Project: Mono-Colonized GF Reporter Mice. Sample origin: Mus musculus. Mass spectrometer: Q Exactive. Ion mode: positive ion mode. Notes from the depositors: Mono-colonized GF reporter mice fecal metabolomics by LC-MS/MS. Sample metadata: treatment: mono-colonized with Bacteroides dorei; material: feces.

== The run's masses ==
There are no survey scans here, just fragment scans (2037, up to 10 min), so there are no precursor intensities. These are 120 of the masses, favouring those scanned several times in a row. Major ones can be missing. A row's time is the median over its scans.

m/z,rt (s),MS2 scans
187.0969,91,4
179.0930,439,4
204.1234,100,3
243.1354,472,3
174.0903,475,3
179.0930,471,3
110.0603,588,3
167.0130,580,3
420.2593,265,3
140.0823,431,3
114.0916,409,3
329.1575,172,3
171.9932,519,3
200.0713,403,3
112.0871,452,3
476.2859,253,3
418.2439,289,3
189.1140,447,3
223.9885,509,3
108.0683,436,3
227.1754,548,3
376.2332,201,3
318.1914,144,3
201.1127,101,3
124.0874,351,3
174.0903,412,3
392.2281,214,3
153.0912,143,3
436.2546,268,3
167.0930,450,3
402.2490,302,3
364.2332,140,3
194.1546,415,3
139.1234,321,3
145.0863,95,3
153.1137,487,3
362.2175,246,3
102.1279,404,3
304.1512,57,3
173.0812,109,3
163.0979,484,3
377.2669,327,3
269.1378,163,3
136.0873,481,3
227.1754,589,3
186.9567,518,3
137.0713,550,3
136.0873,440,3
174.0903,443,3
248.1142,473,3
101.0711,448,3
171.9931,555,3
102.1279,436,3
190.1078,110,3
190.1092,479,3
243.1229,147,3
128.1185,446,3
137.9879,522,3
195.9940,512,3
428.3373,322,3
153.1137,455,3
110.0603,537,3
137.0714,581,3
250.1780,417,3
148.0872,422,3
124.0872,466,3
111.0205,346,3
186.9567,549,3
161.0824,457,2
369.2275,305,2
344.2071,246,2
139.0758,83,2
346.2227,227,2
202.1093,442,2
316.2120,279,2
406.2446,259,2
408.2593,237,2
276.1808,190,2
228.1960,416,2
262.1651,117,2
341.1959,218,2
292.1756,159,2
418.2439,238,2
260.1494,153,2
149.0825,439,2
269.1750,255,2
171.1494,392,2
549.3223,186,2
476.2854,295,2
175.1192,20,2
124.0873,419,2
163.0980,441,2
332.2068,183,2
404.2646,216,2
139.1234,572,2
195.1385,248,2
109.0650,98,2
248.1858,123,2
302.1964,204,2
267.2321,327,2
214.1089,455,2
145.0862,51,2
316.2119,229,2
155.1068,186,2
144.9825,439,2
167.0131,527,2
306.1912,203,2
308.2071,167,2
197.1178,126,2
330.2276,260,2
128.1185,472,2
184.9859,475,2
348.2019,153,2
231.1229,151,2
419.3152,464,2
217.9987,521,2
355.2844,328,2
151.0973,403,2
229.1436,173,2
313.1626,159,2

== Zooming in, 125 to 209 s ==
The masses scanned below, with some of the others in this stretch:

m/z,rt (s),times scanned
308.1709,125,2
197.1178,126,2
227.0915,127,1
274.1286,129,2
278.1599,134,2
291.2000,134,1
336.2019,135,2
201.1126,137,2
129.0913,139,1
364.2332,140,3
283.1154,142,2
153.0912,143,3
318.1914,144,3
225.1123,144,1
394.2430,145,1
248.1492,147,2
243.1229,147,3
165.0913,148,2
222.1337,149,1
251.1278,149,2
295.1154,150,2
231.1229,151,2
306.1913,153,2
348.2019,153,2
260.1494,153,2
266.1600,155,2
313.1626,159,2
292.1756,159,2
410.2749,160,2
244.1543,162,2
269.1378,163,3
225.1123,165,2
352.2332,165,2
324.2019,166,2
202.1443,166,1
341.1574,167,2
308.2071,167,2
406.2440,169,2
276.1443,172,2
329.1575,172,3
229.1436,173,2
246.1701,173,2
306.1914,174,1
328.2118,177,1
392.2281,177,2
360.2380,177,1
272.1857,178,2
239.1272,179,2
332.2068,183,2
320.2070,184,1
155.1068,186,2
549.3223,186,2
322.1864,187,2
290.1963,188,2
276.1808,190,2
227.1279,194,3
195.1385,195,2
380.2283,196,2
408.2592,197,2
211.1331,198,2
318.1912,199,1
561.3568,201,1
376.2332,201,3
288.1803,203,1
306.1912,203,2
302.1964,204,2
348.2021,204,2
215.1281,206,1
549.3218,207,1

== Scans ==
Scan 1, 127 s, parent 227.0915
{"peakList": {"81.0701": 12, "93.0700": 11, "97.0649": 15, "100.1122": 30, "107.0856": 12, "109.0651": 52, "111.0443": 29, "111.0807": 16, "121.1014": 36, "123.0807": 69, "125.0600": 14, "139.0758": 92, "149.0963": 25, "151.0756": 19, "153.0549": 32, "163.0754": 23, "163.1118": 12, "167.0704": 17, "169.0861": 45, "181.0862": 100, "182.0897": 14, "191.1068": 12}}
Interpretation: Likely formula C11H14O5 ([M+H]+, ion C11H15O5+). Estimated probability 0.94.
Peaks:
  181.0862 C10H13O3+ (CH2O2 lost)
  169.0861 C9H13O3+ (C2H2O2 lost)
  167.0704 C9H11O3+ (C2H4O2 lost)
  163.0754 C10H11O2+ (CH2O2 + H2O lost)
  153.0549 C8H9O3+ (C3H6O2 lost)
  151.0756 C9H11O2+ (C2H4O3 lost)
  149.0963 C10H13O+ (CH2O4 lost)
  139.0758 C8H11O2+ (C3H4O3 lost)
  125.0600 C7H9O2+ (C4H6O3 lost)
  111.0807 C7H11O+ (C4H4O4 lost)
  111.0443 C6H7O2+ (C5H8O3 lost)
  109.0651 C7H9O+ (C4H6O4 lost)
  107.0856 C8H11+ (C3H4O5 lost)
  97.0649 C6H9O+ (C5H6O4 lost)
  93.0700 C7H9+ (C4H6O5 lost)
  81.0701 C6H9+ (C5H6O5 lost)

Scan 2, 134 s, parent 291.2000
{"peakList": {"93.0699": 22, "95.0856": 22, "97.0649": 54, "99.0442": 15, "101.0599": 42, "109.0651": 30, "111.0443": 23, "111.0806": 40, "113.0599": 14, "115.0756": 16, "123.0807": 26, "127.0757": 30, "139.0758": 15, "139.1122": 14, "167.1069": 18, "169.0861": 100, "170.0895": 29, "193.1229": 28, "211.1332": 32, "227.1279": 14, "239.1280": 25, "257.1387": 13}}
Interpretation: Ion formula probably C14H28NO5+. The selected precursor is its M+1 isotope peak. Estimated probability 0.88.

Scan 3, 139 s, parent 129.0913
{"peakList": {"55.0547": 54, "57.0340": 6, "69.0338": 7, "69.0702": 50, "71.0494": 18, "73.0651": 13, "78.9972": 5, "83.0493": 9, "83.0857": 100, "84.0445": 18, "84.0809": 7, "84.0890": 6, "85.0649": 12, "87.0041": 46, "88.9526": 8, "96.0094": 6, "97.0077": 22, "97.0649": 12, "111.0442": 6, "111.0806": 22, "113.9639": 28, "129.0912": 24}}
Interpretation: Likely formula C7H12O2 ([M+H]+, ion C7H13O2+). Estimated probability 0.94.
Peaks:
  129.0912 C7H13O2+ (precursor)
  111.0806 C7H11O+ (H2O lost)
  97.0649 C6H9O+ (CH4O lost)
  85.0649 C5H9O+ (C2H4O lost)
  83.0857 C6H11+ (CH2O2 lost)
  83.0493 C5H7O+ (C2H6O lost)
  73.0651 C4H9O+ (C3H4O lost)
  71.0494 C4H7O+ (C3H6O lost)
  69.0702 C5H9+ (C2H4O2 lost)
  69.0338 C4H5O+ (C3H8O lost)
  57.0340 C3H5O+ (C4H8O lost)
  55.0547 C4H7+ (C3H6O2 lost)

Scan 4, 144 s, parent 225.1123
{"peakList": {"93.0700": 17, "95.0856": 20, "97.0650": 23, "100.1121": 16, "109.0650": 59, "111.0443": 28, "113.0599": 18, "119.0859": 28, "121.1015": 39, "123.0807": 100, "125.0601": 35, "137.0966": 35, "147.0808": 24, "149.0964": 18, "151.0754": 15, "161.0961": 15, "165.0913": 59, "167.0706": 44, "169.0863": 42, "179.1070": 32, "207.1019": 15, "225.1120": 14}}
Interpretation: Ion formula C12H17O4+; adduct and structure open. Estimated probability 1.00.
Peaks:
  225.1120 C12H17O4+ (precursor)
  207.1019 C12H15O3+ (H2O lost)
  179.1070 C11H15O2+ (CH2O2 lost)
  169.0863 C9H13O3+ (C3H4O lost)
  167.0706 C9H11O3+ (C3H6O lost)
  165.0913 C10H13O2+ (C2H4O2 lost)
  161.0961 C11H13O+ (CH2O2 + H2O lost)
  151.0754 C9H11O2+ (C3H6O2 lost)
  149.0964 C10H13O+ (C2H4O3 lost)
  147.0808 C10H11O+ (C2H6O3 lost)
  125.0601 C7H9O2+ (C5H8O2 lost)
  119.0859 C9H11+ (C3H6O4 lost)
  113.0599 C6H9O2+ (C6H8O2 lost)
  111.0443 C6H7O2+ (C6H10O2 lost)
  109.0650 C7H9O+ (C5H8O3 lost)
  97.0650 C6H9O+ (C6H8O3 lost)
  95.0856 C7H11+ (C5H6O4 lost)
  93.0700 C7H9+ (C5H8O4 lost)

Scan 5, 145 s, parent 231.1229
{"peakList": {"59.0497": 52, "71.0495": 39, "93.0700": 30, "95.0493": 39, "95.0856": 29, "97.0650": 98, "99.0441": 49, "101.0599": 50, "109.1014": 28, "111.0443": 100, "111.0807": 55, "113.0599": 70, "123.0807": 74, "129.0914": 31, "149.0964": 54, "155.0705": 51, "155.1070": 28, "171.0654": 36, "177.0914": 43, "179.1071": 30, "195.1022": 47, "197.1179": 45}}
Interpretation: Formula only (level 4): C11H18O5, [M+H]+.
Peaks:
  195.1022 C11H15O3+ (2 H2O lost)
  177.0914 C11H13O2+ (3 H2O lost)
  171.0654 C8H11O4+ (C3H8O lost)
  155.1070 C9H15O2+ (C2H4O3 lost)
  155.0705 C8H11O3+ (C3H8O2 lost)
  149.0964 C10H13O+
  129.0914 C7H13O2+ (C4H6O3 lost)
  113.0599 C6H9O2+ (C5H10O3 lost)
  111.0807 C7H11O+ (C4H8O4 lost)
  111.0443 C6H7O2+ (C5H12O3 lost)
  109.1014 C8H13+ (C3H6O5 lost)
  101.0599 C5H9O2+ (C6H10O3 lost)
  99.0441 C5H7O2+ (C6H12O3 lost)
  97.0650 C6H9O+ (C5H10O4 lost)
  95.0856 C7H11+ (C4H8O5 lost)
  95.0493 C6H7O+ (C5H12O4 lost)
  93.0700 C7H9+ (C4H10O5 lost)
  71.0495 C4H7O+ (C7H12O4 lost)
  59.0497 C3H7O+ (C8H12O4 lost)

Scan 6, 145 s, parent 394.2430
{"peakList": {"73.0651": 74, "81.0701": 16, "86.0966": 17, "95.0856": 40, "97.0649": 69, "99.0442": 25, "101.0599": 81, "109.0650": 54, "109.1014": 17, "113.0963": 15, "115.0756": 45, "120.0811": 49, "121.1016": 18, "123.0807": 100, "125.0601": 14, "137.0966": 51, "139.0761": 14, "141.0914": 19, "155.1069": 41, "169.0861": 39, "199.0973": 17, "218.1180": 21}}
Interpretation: Ion formula C18H36NO8+; adduct and structure open. Estimated probability 0.99.
Peaks:
  199.0973 C10H15O4+
  169.0861 C9H13O3+
  155.1069 C9H15O2+
  141.0914 C8H13O2+
  139.0761 C8H11O2+
  125.0601 C7H9O2+
  115.0756 C6H11O2+
  113.0963 C7H13O+
  109.1014 C8H13+
  109.0650 C7H9O+
  101.0599 C5H9O2+
  99.0442 C5H7O2+
  97.0649 C6H9O+
  95.0856 C7H11+
  81.0701 C6H9+
  73.0651 C4H9O+

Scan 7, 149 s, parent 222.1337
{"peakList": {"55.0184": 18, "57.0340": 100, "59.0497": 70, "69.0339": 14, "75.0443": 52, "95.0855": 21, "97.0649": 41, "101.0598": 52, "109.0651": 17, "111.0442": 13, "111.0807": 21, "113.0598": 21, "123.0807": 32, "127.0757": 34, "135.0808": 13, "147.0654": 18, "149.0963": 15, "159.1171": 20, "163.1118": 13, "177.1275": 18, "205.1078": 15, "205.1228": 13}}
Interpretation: Likely formula C9H16O5 ([M+NH4]+, ion C9H20NO5+). Estimated probability 0.99.
Peaks:
  205.1078 C9H17O5+ (NH3 lost)
  147.0654 C6H11O4+ (C3H9NO lost)
  127.0757 C7H11O2+
  113.0598 C6H9O2+
  111.0807 C7H11O+
  111.0442 C6H7O2+
  109.0651 C7H9O+
  101.0598 C5H9O2+ (C4H11NO3 lost)
  97.0649 C6H9O+
  95.0855 C7H11+
  75.0443 C3H7O2+ (C6H13NO3 lost)
  69.0339 C4H5O+
  59.0497 C3H7O+ (C6H13NO4 lost)
  57.0340 C3H5O+ (C6H15NO4 lost)
  55.0184 C3H3O+

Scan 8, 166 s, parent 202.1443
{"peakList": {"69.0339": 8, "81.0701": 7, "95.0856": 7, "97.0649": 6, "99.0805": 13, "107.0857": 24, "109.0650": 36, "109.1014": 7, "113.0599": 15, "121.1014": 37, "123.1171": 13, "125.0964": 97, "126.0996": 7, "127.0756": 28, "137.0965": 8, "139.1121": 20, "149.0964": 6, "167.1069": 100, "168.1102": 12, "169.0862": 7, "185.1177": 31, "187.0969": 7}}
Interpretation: Likely formula C10H16O3 ([M+NH4]+, ion C10H20NO3+). Estimated probability 0.97.
Peaks:
  185.1177 C10H17O3+ (NH3 lost)
  167.1069 C10H15O2+ (H2O + NH3 lost)
  149.0964 C10H13O+ (2 H2O + NH3 lost)
  139.1121 C9H15O+ (CH5NO2 lost)
  127.0756 C7H11O2+ (C3H9NO lost)
  125.0964 C8H13O+ (C2H7NO2 lost)
  123.1171 C9H15+ (CH5NO3 lost)
  113.0599 C6H9O2+ (C4H11NO lost)
  109.1014 C8H13+ (C2H7NO3 lost)
  109.0650 C7H9O+
  107.0857 C8H11+
  99.0805 C6H11O+ (C4H9NO2 lost)
  97.0649 C6H9O+ (C4H11NO2 lost)
  95.0856 C7H11+ (C3H9NO3 lost)
  81.0701 C6H9+ (C4H11NO3 lost)
  69.0339 C4H5O+ (C6H15NO2 lost)

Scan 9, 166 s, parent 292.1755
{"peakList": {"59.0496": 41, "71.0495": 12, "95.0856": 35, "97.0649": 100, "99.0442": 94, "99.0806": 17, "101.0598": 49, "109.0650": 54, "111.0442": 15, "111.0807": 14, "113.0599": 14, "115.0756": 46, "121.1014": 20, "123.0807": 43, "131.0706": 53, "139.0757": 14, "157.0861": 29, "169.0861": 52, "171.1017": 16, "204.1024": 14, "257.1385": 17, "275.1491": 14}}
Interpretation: Ion formula probably C13H26NO6+. Estimated probability 0.80.
Peaks:
  275.1491 C13H23O6+ (NH3 lost)
  257.1385 C13H21O5+ (H2O + NH3 lost)
  204.1024 C12H14NO2+
  171.1017 C9H15O3+ (C4H11NO3 lost)
  157.0861 C8H13O3+ (C5H13NO3 lost)
  139.0757 C8H11O2+
  131.0706 C6H11O3+ (C7H15NO3 lost)
  115.0756 C6H11O2+ (C7H15NO4 lost)
  113.0599 C6H9O2+ (C7H17NO4 lost)
  111.0807 C7H11O+ (C6H15NO5 lost)
  111.0442 C6H7O2+
  109.0650 C7H9O+
  101.0598 C5H9O2+ (C8H17NO4 lost)
  99.0806 C6H11O+ (C7H15NO5 lost)
  99.0442 C5H7O2+ (C8H19NO4 lost)
  97.0649 C6H9O+ (C7H17NO5 lost)
  95.0856 C7H11+ (C6H15NO6 lost)
  71.0495 C4H7O+
  59.0496 C3H7O+

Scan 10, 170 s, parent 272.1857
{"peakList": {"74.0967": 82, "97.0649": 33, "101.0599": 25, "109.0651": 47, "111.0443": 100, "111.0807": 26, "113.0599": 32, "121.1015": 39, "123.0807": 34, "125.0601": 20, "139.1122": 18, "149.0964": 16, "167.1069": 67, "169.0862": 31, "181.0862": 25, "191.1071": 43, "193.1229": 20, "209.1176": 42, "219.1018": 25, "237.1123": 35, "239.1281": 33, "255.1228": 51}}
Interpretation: Ion formula probably C14H26NO4+. Estimated probability 0.59.
Peaks:
  209.1176 C12H17O3+
  193.1229 C12H17O2+
  191.1071 C12H15O2+
  169.0862 C9H13O3+ (C5H13NO lost)
  167.1069 C10H15O2+ (C4H11NO2 lost)
  149.0964 C10H13O+
  139.1122 C9H15O+ (C5H11NO3 lost)
  125.0601 C7H9O2+ (C7H17NO2 lost)
  113.0599 C6H9O2+ (C8H17NO2 lost)
  111.0807 C7H11O+ (C7H15NO3 lost)
  111.0443 C6H7O2+ (C8H19NO2 lost)
  109.0651 C7H9O+ (C7H17NO3 lost)
  101.0599 C5H9O2+ (C9H17NO2 lost)
  97.0649 C6H9O+ (C8H17NO3 lost)

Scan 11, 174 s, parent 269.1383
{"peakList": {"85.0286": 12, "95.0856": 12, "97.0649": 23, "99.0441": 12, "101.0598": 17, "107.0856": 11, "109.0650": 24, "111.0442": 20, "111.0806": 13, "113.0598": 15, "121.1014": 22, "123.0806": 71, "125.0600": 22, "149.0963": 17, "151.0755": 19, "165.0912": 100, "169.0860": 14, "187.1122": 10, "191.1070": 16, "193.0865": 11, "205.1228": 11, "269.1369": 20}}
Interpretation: Ion formula C14H21O5+; adduct and structure open. This scan alone may not settle the call. Estimated probability 0.97.
Peaks:
  269.1369 C14H21O5+ (precursor)
  205.1228 C13H17O2+ (CH2O2 + H2O lost)
  193.0865 C11H13O3+ (C3H8O2 lost)
  191.1070 C12H15O2+ (C2H6O3 lost)
  187.1122 C13H15O+
  169.0860 C9H13O3+ (C5H8O2 lost)
  165.0912 C10H13O2+ (C4H8O3 lost)
  151.0755 C9H11O2+ (C5H10O3 lost)
  149.0963 C10H13O+ (C4H8O4 lost)
  125.0600 C7H9O2+ (C7H12O3 lost)
  113.0598 C6H9O2+ (C8H12O3 lost)
  111.0806 C7H11O+ (C7H10O4 lost)
  111.0442 C6H7O2+ (C8H14O3 lost)
  109.0650 C7H9O+ (C7H12O4 lost)
  107.0856 C8H11+ (C6H10O5 lost)
  101.0598 C5H9O2+ (C9H12O3 lost)
  99.0441 C5H7O2+ (C9H14O3 lost)
  97.0649 C6H9O+ (C8H12O4 lost)
  95.0856 C7H11+ (C7H10O5 lost)
  85.0286 C4H5O2+ (C10H16O3 lost)

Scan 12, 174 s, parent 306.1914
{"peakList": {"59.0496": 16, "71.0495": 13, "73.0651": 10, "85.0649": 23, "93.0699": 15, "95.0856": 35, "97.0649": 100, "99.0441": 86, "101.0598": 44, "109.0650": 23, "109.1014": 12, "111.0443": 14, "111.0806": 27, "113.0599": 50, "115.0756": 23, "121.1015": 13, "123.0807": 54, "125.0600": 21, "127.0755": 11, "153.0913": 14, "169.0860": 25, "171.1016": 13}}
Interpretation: Likely formula C14H24O6 ([M+NH4]+, ion C14H28NO6+). Estimated probability 0.82.
Peaks:
  171.1016 C9H15O3+ (C5H13NO3 lost)
  153.0913 C9H13O2+
  127.0755 C7H11O2+ (C7H17NO4 lost)
  125.0600 C7H9O2+
  115.0756 C6H11O2+ (C8H17NO4 lost)
  113.0599 C6H9O2+ (C8H19NO4 lost)
  111.0806 C7H11O+ (C7H17NO5 lost)
  111.0443 C6H7O2+
  109.1014 C8H13+ (C6H15NO6 lost)
  109.0650 C7H9O+
  101.0598 C5H9O2+
  99.0441 C5H7O2+
  97.0649 C6H9O+
  95.0856 C7H11+
  93.0699 C7H9+
  85.0649 C5H9O+
  73.0651 C4H9O+
  71.0495 C4H7O+
  59.0496 C3H7O+

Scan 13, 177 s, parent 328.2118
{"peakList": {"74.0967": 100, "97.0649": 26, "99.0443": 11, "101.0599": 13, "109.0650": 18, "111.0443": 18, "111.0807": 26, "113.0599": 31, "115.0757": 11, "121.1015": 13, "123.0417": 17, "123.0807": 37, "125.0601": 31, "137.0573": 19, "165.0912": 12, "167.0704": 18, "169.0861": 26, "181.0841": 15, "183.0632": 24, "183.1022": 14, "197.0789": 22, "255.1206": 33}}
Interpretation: Ion formula probably C17H30NO5+. This ion alone may not settle the call. Estimated probability 0.86.
Peaks:
  183.1022 C10H15O3+ (C7H15NO2 lost)
  169.0861 C9H13O3+ (C8H17NO2 lost)
  167.0704 C9H11O3+ (C8H19NO2 lost)
  165.0912 C10H13O2+ (C7H17NO3 lost)
  125.0601 C7H9O2+
  115.0757 C6H11O2+
  113.0599 C6H9O2+
  111.0807 C7H11O+
  111.0443 C6H7O2+
  109.0650 C7H9O+
  101.0599 C5H9O2+
  99.0443 C5H7O2+
  97.0649 C6H9O+
  74.0967 C4H12N+

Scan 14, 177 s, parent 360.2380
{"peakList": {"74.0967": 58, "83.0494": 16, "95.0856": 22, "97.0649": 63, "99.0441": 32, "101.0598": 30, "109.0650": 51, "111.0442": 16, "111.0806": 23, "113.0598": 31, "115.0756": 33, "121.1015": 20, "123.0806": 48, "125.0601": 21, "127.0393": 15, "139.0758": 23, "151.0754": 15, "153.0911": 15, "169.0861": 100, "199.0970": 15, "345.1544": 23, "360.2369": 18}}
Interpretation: Ion formula C18H34NO6+; adduct and structure open. This scan alone may not settle the call. Estimated probability 0.91.
Peaks:
  360.2369 C18H34NO6+ (precursor)
  199.0970 C10H15O4+ (C8H19NO2 lost)
  169.0861 C9H13O3+ (C9H21NO3 lost)
  153.0911 C9H13O2+
  151.0754 C9H11O2+
  139.0758 C8H11O2+
  127.0393 C6H7O3+
  125.0601 C7H9O2+
  115.0756 C6H11O2+
  113.0598 C6H9O2+
  111.0806 C7H11O+
  111.0442 C6H7O2+
  109.0650 C7H9O+
  101.0598 C5H9O2+
  99.0441 C5H7O2+
  97.0649 C6H9O+
  95.0856 C7H11+
  83.0494 C5H7O+

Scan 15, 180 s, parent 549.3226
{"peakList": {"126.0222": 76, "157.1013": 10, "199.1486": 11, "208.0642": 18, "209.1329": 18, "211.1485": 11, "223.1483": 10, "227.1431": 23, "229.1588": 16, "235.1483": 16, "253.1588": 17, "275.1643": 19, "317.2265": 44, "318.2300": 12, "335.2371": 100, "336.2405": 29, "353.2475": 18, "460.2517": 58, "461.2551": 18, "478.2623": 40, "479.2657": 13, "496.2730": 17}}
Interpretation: Likely formula C26H45NO8S ([M+NH4]+, ion C26H49N2O8S+). Estimated probability 0.71. Likely class: Steroids and steroid derivatives. This scan alone may not settle the call.
Peaks:
  496.2730 C26H42NO6S+ (2 H2O + NH3 lost)
  478.2623 C26H40NO5S+
  460.2517 C26H38NO4S+
  317.2265 C16H33N2O2S+
  275.1643 C17H23O3+
  229.1588 C16H21O+
  227.1431 C16H19O+
  211.1485 C16H19+
  208.0642 C7H14NO4S+
  199.1486 C15H19+
  157.1013 C12H13+
  126.0222 C2H8NO3S+

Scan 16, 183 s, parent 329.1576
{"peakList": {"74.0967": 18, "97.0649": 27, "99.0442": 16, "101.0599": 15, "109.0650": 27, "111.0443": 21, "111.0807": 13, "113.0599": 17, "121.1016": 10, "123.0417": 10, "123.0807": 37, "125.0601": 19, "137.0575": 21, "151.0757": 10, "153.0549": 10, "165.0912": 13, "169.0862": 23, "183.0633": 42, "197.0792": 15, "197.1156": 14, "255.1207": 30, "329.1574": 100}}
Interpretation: Likely formula C14H26O7 ([M+Na]+, ion C14H26NaO7+). This scan alone may not settle the call. Estimated probability 0.77.
Peaks:
  329.1574 C14H26NaO7+ (precursor)
  255.1207 C11H20NaO5+ (C3H6O2 lost)
  197.1156 C9H18NaO3+ (C5H8O4 lost)
  197.0792 C8H14NaO4+ (C6H12O3 lost)
  183.0633 C7H12NaO4+ (C7H14O3 lost)
  169.0862 C9H13O3+
  165.0912 C10H13O2+
  153.0549 C8H9O3+
  151.0757 C9H11O2+
  137.0575 C6H10NaO2+ (C8H16O5 lost)
  125.0601 C7H9O2+
  123.0417 C5H8NaO2+
  113.0599 C6H9O2+
  111.0807 C7H11O+
  111.0443 C6H7O2+
  109.0650 C7H9O+
  101.0599 C5H9O2+
  99.0442 C5H7O2+
  97.0649 C6H9O+

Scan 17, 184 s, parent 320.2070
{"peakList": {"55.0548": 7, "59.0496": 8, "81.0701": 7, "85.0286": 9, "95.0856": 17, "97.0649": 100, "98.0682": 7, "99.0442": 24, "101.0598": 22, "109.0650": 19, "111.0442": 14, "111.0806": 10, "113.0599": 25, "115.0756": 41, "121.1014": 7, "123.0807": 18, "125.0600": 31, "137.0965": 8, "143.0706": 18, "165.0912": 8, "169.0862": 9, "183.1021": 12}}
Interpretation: Likely formula C15H26O6 ([M+NH4]+, ion C15H30NO6+). Estimated probability 0.80.
Peaks:
  169.0862 C9H13O3+
  165.0912 C10H13O2+
  143.0706 C7H11O3+ (C8H19NO3 lost)
  125.0600 C7H9O2+
  115.0756 C6H11O2+
  113.0599 C6H9O2+
  111.0806 C7H11O+
  111.0442 C6H7O2+
  109.0650 C7H9O+
  101.0598 C5H9O2+
  99.0442 C5H7O2+
  97.0649 C6H9O+
  95.0856 C7H11+
  85.0286 C4H5O2+
  81.0701 C6H9+
  59.0496 C3H7O+
  55.0548 C4H7+

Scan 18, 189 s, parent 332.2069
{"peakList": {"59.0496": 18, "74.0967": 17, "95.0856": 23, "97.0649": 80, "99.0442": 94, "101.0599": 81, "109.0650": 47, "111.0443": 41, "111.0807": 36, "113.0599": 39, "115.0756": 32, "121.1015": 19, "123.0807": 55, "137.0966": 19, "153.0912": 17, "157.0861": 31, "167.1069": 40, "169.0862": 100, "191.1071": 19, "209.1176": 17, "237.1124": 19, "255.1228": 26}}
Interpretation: Likely formula C16H26O6 ([M+NH4]+, ion C16H30NO6+). This scan alone may not settle the call. Estimated probability 0.72.
Peaks:
  255.1228 C13H19O5+
  237.1124 C13H17O4+
  169.0862 C9H13O3+ (C7H17NO3 lost)
  167.1069 C10H15O2+ (C6H15NO4 lost)
  157.0861 C8H13O3+ (C8H17NO3 lost)
  153.0912 C9H13O2+ (C7H17NO4 lost)
  115.0756 C6H11O2+
  113.0599 C6H9O2+
  111.0807 C7H11O+
  111.0443 C6H7O2+
  109.0650 C7H9O+
  101.0599 C5H9O2+
  99.0442 C5H7O2+
  97.0649 C6H9O+
  95.0856 C7H11+
  59.0496 C3H7O+

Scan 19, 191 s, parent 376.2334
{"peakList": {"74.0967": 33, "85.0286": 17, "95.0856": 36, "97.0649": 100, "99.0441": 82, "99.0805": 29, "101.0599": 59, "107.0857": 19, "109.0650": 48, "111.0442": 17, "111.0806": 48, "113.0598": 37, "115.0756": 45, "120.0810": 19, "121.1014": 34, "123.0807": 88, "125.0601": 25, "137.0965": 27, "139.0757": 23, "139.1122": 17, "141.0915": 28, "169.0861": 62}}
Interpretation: Ion formula probably C18H34NO7+. Estimated probability 0.76.
Peaks:
  169.0861 C9H13O3+
  141.0915 C8H13O2+
  139.1122 C9H15O+
  139.0757 C8H11O2+
  125.0601 C7H9O2+
  115.0756 C6H11O2+
  113.0598 C6H9O2+
  111.0806 C7H11O+
  111.0442 C6H7O2+
  109.0650 C7H9O+
  107.0857 C8H11+
  101.0599 C5H9O2+
  99.0805 C6H11O+
  99.0441 C5H7O2+
  97.0649 C6H9O+
  95.0856 C7H11+
  85.0286 C4H5O2+

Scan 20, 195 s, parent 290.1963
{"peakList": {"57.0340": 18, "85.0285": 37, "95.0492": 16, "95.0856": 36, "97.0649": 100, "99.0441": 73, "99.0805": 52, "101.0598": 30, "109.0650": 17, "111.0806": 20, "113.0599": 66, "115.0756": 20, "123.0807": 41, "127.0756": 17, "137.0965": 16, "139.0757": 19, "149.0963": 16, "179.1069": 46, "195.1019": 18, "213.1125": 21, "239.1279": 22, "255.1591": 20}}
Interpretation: Likely formula C14H24O5 ([M+NH4]+, ion C14H28NO5+). Estimated probability 0.87.
Peaks:
  255.1591 C14H23O4+ (H2O + NH3 lost)
  213.1125 C11H17O4+
  195.1019 C11H15O3+
  179.1069 C11H15O2+
  149.0963 C10H13O+
  139.0757 C8H11O2+
  127.0756 C7H11O2+ (C7H17NO3 lost)
  115.0756 C6H11O2+ (C8H17NO3 lost)
  113.0599 C6H9O2+ (C8H19NO3 lost)
  111.0806 C7H11O+ (C7H17NO4 lost)
  109.0650 C7H9O+
  101.0598 C5H9O2+ (C9H19NO3 lost)
  99.0805 C6H11O+ (C8H17NO4 lost)
  99.0441 C5H7O2+ (C9H21NO3 lost)
  97.0649 C6H9O+ (C8H19NO4 lost)
  95.0856 C7H11+ (C7H17NO5 lost)
  95.0492 C6H7O+
  85.0285 C4H5O2+
  57.0340 C3H5O+

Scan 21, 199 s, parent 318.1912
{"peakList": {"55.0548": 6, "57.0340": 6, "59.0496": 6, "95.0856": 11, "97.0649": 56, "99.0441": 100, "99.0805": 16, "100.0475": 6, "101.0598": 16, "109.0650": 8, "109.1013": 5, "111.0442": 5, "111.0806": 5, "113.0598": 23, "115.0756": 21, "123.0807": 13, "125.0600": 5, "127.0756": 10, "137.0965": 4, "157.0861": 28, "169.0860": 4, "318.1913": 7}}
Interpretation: Likely formula C15H24O6 ([M+NH4]+, ion C15H28NO6+). Estimated probability 0.87.
Structure candidates for C15H24O6 [M+NH4]+, most likely first:
  CC=COC1C(C2COC(C)(C)O2)OC2OC(C)(C)OC21 0.11
  not listed 0.89
Peaks:
  318.1913 C15H28NO6+ (precursor)
  169.0860 C9H13O3+ (C6H15NO3 lost)
  157.0861 C8H13O3+ (C7H15NO3 lost)
  127.0756 C7H11O2+ (C8H17NO4 lost)
  125.0600 C7H9O2+ (C8H19NO4 lost)
  115.0756 C6H11O2+
  113.0598 C6H9O2+
  111.0806 C7H11O+
  111.0442 C6H7O2+
  109.1013 C8H13+
  109.0650 C7H9O+
  101.0598 C5H9O2+
  99.0805 C6H11O+
  99.0441 C5H7O2+
  97.0649 C6H9O+
  95.0856 C7H11+
  59.0496 C3H7O+
  57.0340 C3H5O+
  55.0548 C4H7+

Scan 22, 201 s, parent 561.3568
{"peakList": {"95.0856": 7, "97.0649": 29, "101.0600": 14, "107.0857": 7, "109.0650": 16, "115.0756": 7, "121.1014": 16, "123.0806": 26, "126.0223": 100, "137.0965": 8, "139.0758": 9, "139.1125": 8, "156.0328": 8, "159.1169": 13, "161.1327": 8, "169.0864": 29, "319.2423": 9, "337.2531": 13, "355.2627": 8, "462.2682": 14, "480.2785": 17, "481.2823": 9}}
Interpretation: Likely formula C28H49NO7S ([M+NH4]+, ion C28H53N2O7S+). This scan alone may not settle the call. Estimated probability 0.92.
Structure candidates for C28H49NO7S [M+NH4]+, most likely first:
  CCC1C(O)C2C3CCC(C(C)CCC(=O)NCCS(=O)(=O)O)C3(C)CC(O)C2C2(C)CCC(O)CC12 0.16
  CCOC1CC2CC(O)CCC2(C)C2CC(O)C3(C)C(C(C)CCC(=O)NCCS(=O)(=O)O)CCC3C12 (in silico) 0.05
  CCOC1CCC2(C)C(C1)CC(O)C1C2CC(O)C2(C)C(C(C)CCC(=O)NCCS(=O)(=O)O)CCC12 (in silico) 0.04
  not listed 0.75
Peaks:
  480.2785 C26H42NO5S+
  462.2682 C26H40NO4S+
  337.2531 C16H37N2O3S+
  319.2423 C16H35N2O2S+
  169.0864 C9H13O3+
  161.1327 C12H17+
  159.1169 C12H15+
  156.0328 C3H10NO4S+
  139.1125 C9H15O+
  139.0758 C8H11O2+
  126.0223 C2H8NO3S+
  115.0756 C6H11O2+
  109.0650 C7H9O+
  107.0857 C8H11+
  101.0600 C5H9O2+
  97.0649 C6H9O+
  95.0856 C7H11+

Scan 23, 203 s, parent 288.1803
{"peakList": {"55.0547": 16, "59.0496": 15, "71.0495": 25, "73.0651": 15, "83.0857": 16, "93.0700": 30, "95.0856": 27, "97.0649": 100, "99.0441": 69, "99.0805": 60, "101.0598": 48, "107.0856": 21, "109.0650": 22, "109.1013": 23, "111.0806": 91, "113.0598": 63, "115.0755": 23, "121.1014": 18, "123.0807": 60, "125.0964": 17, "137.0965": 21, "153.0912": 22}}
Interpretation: Likely formula C14H22O5 ([M+NH4]+, ion C14H26NO5+). Estimated probability 0.80.
Peaks:
  153.0912 C9H13O2+ (C5H13NO3 lost)
  125.0964 C8H13O+ (C6H13NO4 lost)
  115.0755 C6H11O2+ (C8H15NO3 lost)
  113.0598 C6H9O2+ (C8H17NO3 lost)
  111.0806 C7H11O+ (C7H15NO4 lost)
  109.1013 C8H13+ (C6H13NO5 lost)
  109.0650 C7H9O+ (C7H17NO4 lost)
  107.0856 C8H11+ (C6H15NO5 lost)
  101.0598 C5H9O2+ (C9H17NO3 lost)
  99.0805 C6H11O+ (C8H15NO4 lost)
  99.0441 C5H7O2+ (C9H19NO3 lost)
  97.0649 C6H9O+ (C8H17NO4 lost)
  95.0856 C7H11+ (C7H15NO5 lost)
  93.0700 C7H9+ (C7H17NO5 lost)
  83.0857 C6H11+
  73.0651 C4H9O+
  71.0495 C4H7O+
  59.0496 C3H7O+
  55.0547 C4H7+

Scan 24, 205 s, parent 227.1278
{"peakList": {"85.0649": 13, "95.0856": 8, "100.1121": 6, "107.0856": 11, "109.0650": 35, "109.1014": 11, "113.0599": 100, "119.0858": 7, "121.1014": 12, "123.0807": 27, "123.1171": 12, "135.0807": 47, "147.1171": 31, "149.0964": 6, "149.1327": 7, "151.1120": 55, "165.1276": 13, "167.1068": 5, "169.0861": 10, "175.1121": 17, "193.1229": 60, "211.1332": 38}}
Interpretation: Level 3: related to the [M+H]+ ion of Methyl jasmonate, CCC=CCC1C(=O)CCC1CC(=O)OC, with +O -CH2 (+1.9793 Da). Likely C12H18O4, observed as [M+H]+. The link is tentative.
Peaks:
  169.0861 C9H13O3+ (C3H6O lost)
  167.1068 C10H15O2+ (C2H4O2 lost)
  165.1276 C11H17O+ (CH2O3 lost)
  151.1120 C10H15O+ (C2H4O3 lost)
  149.1327 C11H17+ (CH2O4 lost)
  149.0964 C10H13O+ (C2H6O3 lost)
  147.1171 C11H15+ (CH4O4 lost)
  135.0807 C9H11O+ (C3H8O3 lost)
  123.1171 C9H15+ (C3H4O4 lost)
  119.0858 C9H11+ (C3H8O4 lost)
  113.0599 C6H9O2+ (C6H10O2 lost)
  109.1014 C8H13+ (C4H6O4 lost)
  109.0650 C7H9O+ (C5H10O3 lost)
  107.0856 C8H11+ (C4H8O4 lost)
  95.0856 C7H11+ (C5H8O4 lost)
  85.0649 C5H9O+ (C7H10O3 lost)

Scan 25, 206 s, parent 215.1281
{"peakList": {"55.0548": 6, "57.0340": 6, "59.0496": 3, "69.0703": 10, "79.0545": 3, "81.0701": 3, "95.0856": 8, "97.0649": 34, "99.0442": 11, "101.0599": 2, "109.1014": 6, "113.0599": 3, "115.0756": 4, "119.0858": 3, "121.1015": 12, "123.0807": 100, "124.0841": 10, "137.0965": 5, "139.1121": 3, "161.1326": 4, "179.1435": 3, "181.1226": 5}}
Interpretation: Likely formula C11H18O4 ([M+H]+, ion C11H19O4+). Estimated probability 0.90.
Peaks:
  115.0756 C6H11O2+ (C5H8O2 lost)
  109.1014 C8H13+ (C3H6O4 lost)
  99.0442 C5H7O2+ (C6H12O2 lost)
  97.0649 C6H9O+ (C5H10O3 lost)
  95.0856 C7H11+ (C4H8O4 lost)
  69.0703 C5H9+ (C6H10O4 lost)
  57.0340 C3H5O+ (C8H14O3 lost)
  55.0548 C4H7+ (C7H12O4 lost)

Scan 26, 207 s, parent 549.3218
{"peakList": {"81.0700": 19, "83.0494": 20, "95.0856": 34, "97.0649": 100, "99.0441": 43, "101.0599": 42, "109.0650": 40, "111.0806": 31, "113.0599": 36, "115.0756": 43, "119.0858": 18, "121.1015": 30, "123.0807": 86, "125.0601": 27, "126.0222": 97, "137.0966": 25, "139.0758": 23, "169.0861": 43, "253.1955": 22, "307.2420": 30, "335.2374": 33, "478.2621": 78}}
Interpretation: Ion formula probably C26H49N2O8S+. This scan alone may not settle the call. Estimated probability 0.70.
Peaks:
  478.2621 C26H40NO5S+
  253.1955 C19H25+
  169.0861 C9H13O3+
  139.0758 C8H11O2+
  126.0222 C2H8NO3S+
  125.0601 C7H9O2+
  119.0858 C9H11+
  115.0756 C6H11O2+
  113.0599 C6H9O2+
  111.0806 C7H11O+
  109.0650 C7H9O+
  101.0599 C5H9O2+
  99.0441 C5H7O2+
  97.0649 C6H9O+
  95.0856 C7H11+
  83.0494 C5H7O+
  81.0700 C6H9+

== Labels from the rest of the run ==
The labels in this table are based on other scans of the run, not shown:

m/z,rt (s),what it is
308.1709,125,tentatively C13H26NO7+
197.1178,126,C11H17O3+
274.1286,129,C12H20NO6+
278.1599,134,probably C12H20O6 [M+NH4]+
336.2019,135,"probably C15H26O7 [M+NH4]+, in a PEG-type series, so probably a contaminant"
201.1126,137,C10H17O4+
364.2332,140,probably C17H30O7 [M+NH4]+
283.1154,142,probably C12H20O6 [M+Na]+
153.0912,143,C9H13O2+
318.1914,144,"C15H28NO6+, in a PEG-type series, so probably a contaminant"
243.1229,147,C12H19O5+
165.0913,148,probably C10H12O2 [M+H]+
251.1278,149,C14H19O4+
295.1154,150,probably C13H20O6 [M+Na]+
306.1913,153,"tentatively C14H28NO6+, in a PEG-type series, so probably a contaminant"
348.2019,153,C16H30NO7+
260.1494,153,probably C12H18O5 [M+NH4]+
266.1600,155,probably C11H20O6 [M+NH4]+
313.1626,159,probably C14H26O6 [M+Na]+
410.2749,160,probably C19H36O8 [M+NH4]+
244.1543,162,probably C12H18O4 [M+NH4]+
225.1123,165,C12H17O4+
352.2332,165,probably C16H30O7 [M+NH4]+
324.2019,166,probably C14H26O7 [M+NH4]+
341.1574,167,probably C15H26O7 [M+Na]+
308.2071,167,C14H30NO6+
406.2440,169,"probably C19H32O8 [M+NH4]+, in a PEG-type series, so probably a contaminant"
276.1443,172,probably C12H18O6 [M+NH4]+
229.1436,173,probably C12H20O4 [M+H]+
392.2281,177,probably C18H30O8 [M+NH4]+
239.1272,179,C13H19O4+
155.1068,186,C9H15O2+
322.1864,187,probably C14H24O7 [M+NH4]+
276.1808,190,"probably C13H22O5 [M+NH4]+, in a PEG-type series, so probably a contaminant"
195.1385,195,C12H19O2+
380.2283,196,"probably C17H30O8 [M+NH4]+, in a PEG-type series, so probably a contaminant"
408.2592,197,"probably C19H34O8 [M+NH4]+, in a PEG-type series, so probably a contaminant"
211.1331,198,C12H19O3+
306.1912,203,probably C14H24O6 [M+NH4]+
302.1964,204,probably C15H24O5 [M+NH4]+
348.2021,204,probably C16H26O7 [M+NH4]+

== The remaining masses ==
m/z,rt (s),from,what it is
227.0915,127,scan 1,probably C11H14O5 [M+H]+
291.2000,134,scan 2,perhaps an isotope peak of C14H28NO5+
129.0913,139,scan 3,probably C7H12O2 [M+H]+
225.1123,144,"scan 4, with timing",probably [M+H-2H2O]+ of the molecule that gives 283.1154 (C12H20O6)
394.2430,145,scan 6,"C18H36NO8+, in a PEG-type series, so probably a contaminant"
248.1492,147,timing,probably [M+NH4]+ of the molecule that gives 231.1229 (C11H18O5)
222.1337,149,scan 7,probably C9H16O5 [M+NH4]+
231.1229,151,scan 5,probably C11H18O5 [M+H]+
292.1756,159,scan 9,"tentatively C13H26NO6+, in a PEG-type series, so probably a contaminant"
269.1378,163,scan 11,probably C14H21O5+
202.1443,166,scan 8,probably C10H16O3 [M+NH4]+
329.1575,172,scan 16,probably C14H26O7 [M+Na]+
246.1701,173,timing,probably [M+NH4]+ of the molecule that gives 229.1436 (C12H20O4)
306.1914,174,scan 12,"probably C14H24O6 [M+NH4]+, in a PEG-type series, so probably a contaminant"
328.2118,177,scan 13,tentatively C17H30NO5+
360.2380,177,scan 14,probably C18H34NO6+
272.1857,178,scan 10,tentatively C14H26NO4+
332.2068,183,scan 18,probably C16H26O6 [M+NH4]+
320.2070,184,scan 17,"probably C15H26O6 [M+NH4]+, in a PEG-type series, so probably a contaminant"
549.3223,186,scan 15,probably C26H45NO8S [M+NH4]+
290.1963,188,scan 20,probably C14H24O5 [M+NH4]+
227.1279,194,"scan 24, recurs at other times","probably C12H18O4 [M+H]+ (perhaps background, or a peak's tail)"
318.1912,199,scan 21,probably C15H24O6 [M+NH4]+
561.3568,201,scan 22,probably C28H49NO7S [M+NH4]+
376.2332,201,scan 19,tentatively C18H34NO7+
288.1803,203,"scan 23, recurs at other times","probably C14H22O5 [M+NH4]+ (perhaps background, or a peak's tail)"
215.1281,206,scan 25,probably C11H18O4 [M+H]+
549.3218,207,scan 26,tentatively C26H49N2O8S+

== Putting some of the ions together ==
- At 142 s, 2 masses probably come from one molecule, C12H20O6: 283.1154 [M+Na]+ and 225.1123 [M+H-2H2O]+.
- At 151 s, 2 masses probably come from one molecule, C11H18O5: 231.1229 [M+H]+ and 248.1492 [M+NH4]+.
- At 173 s, 2 masses probably come from one molecule, C12H20O4: 229.1436 [M+H]+ and 246.1701 [M+NH4]+.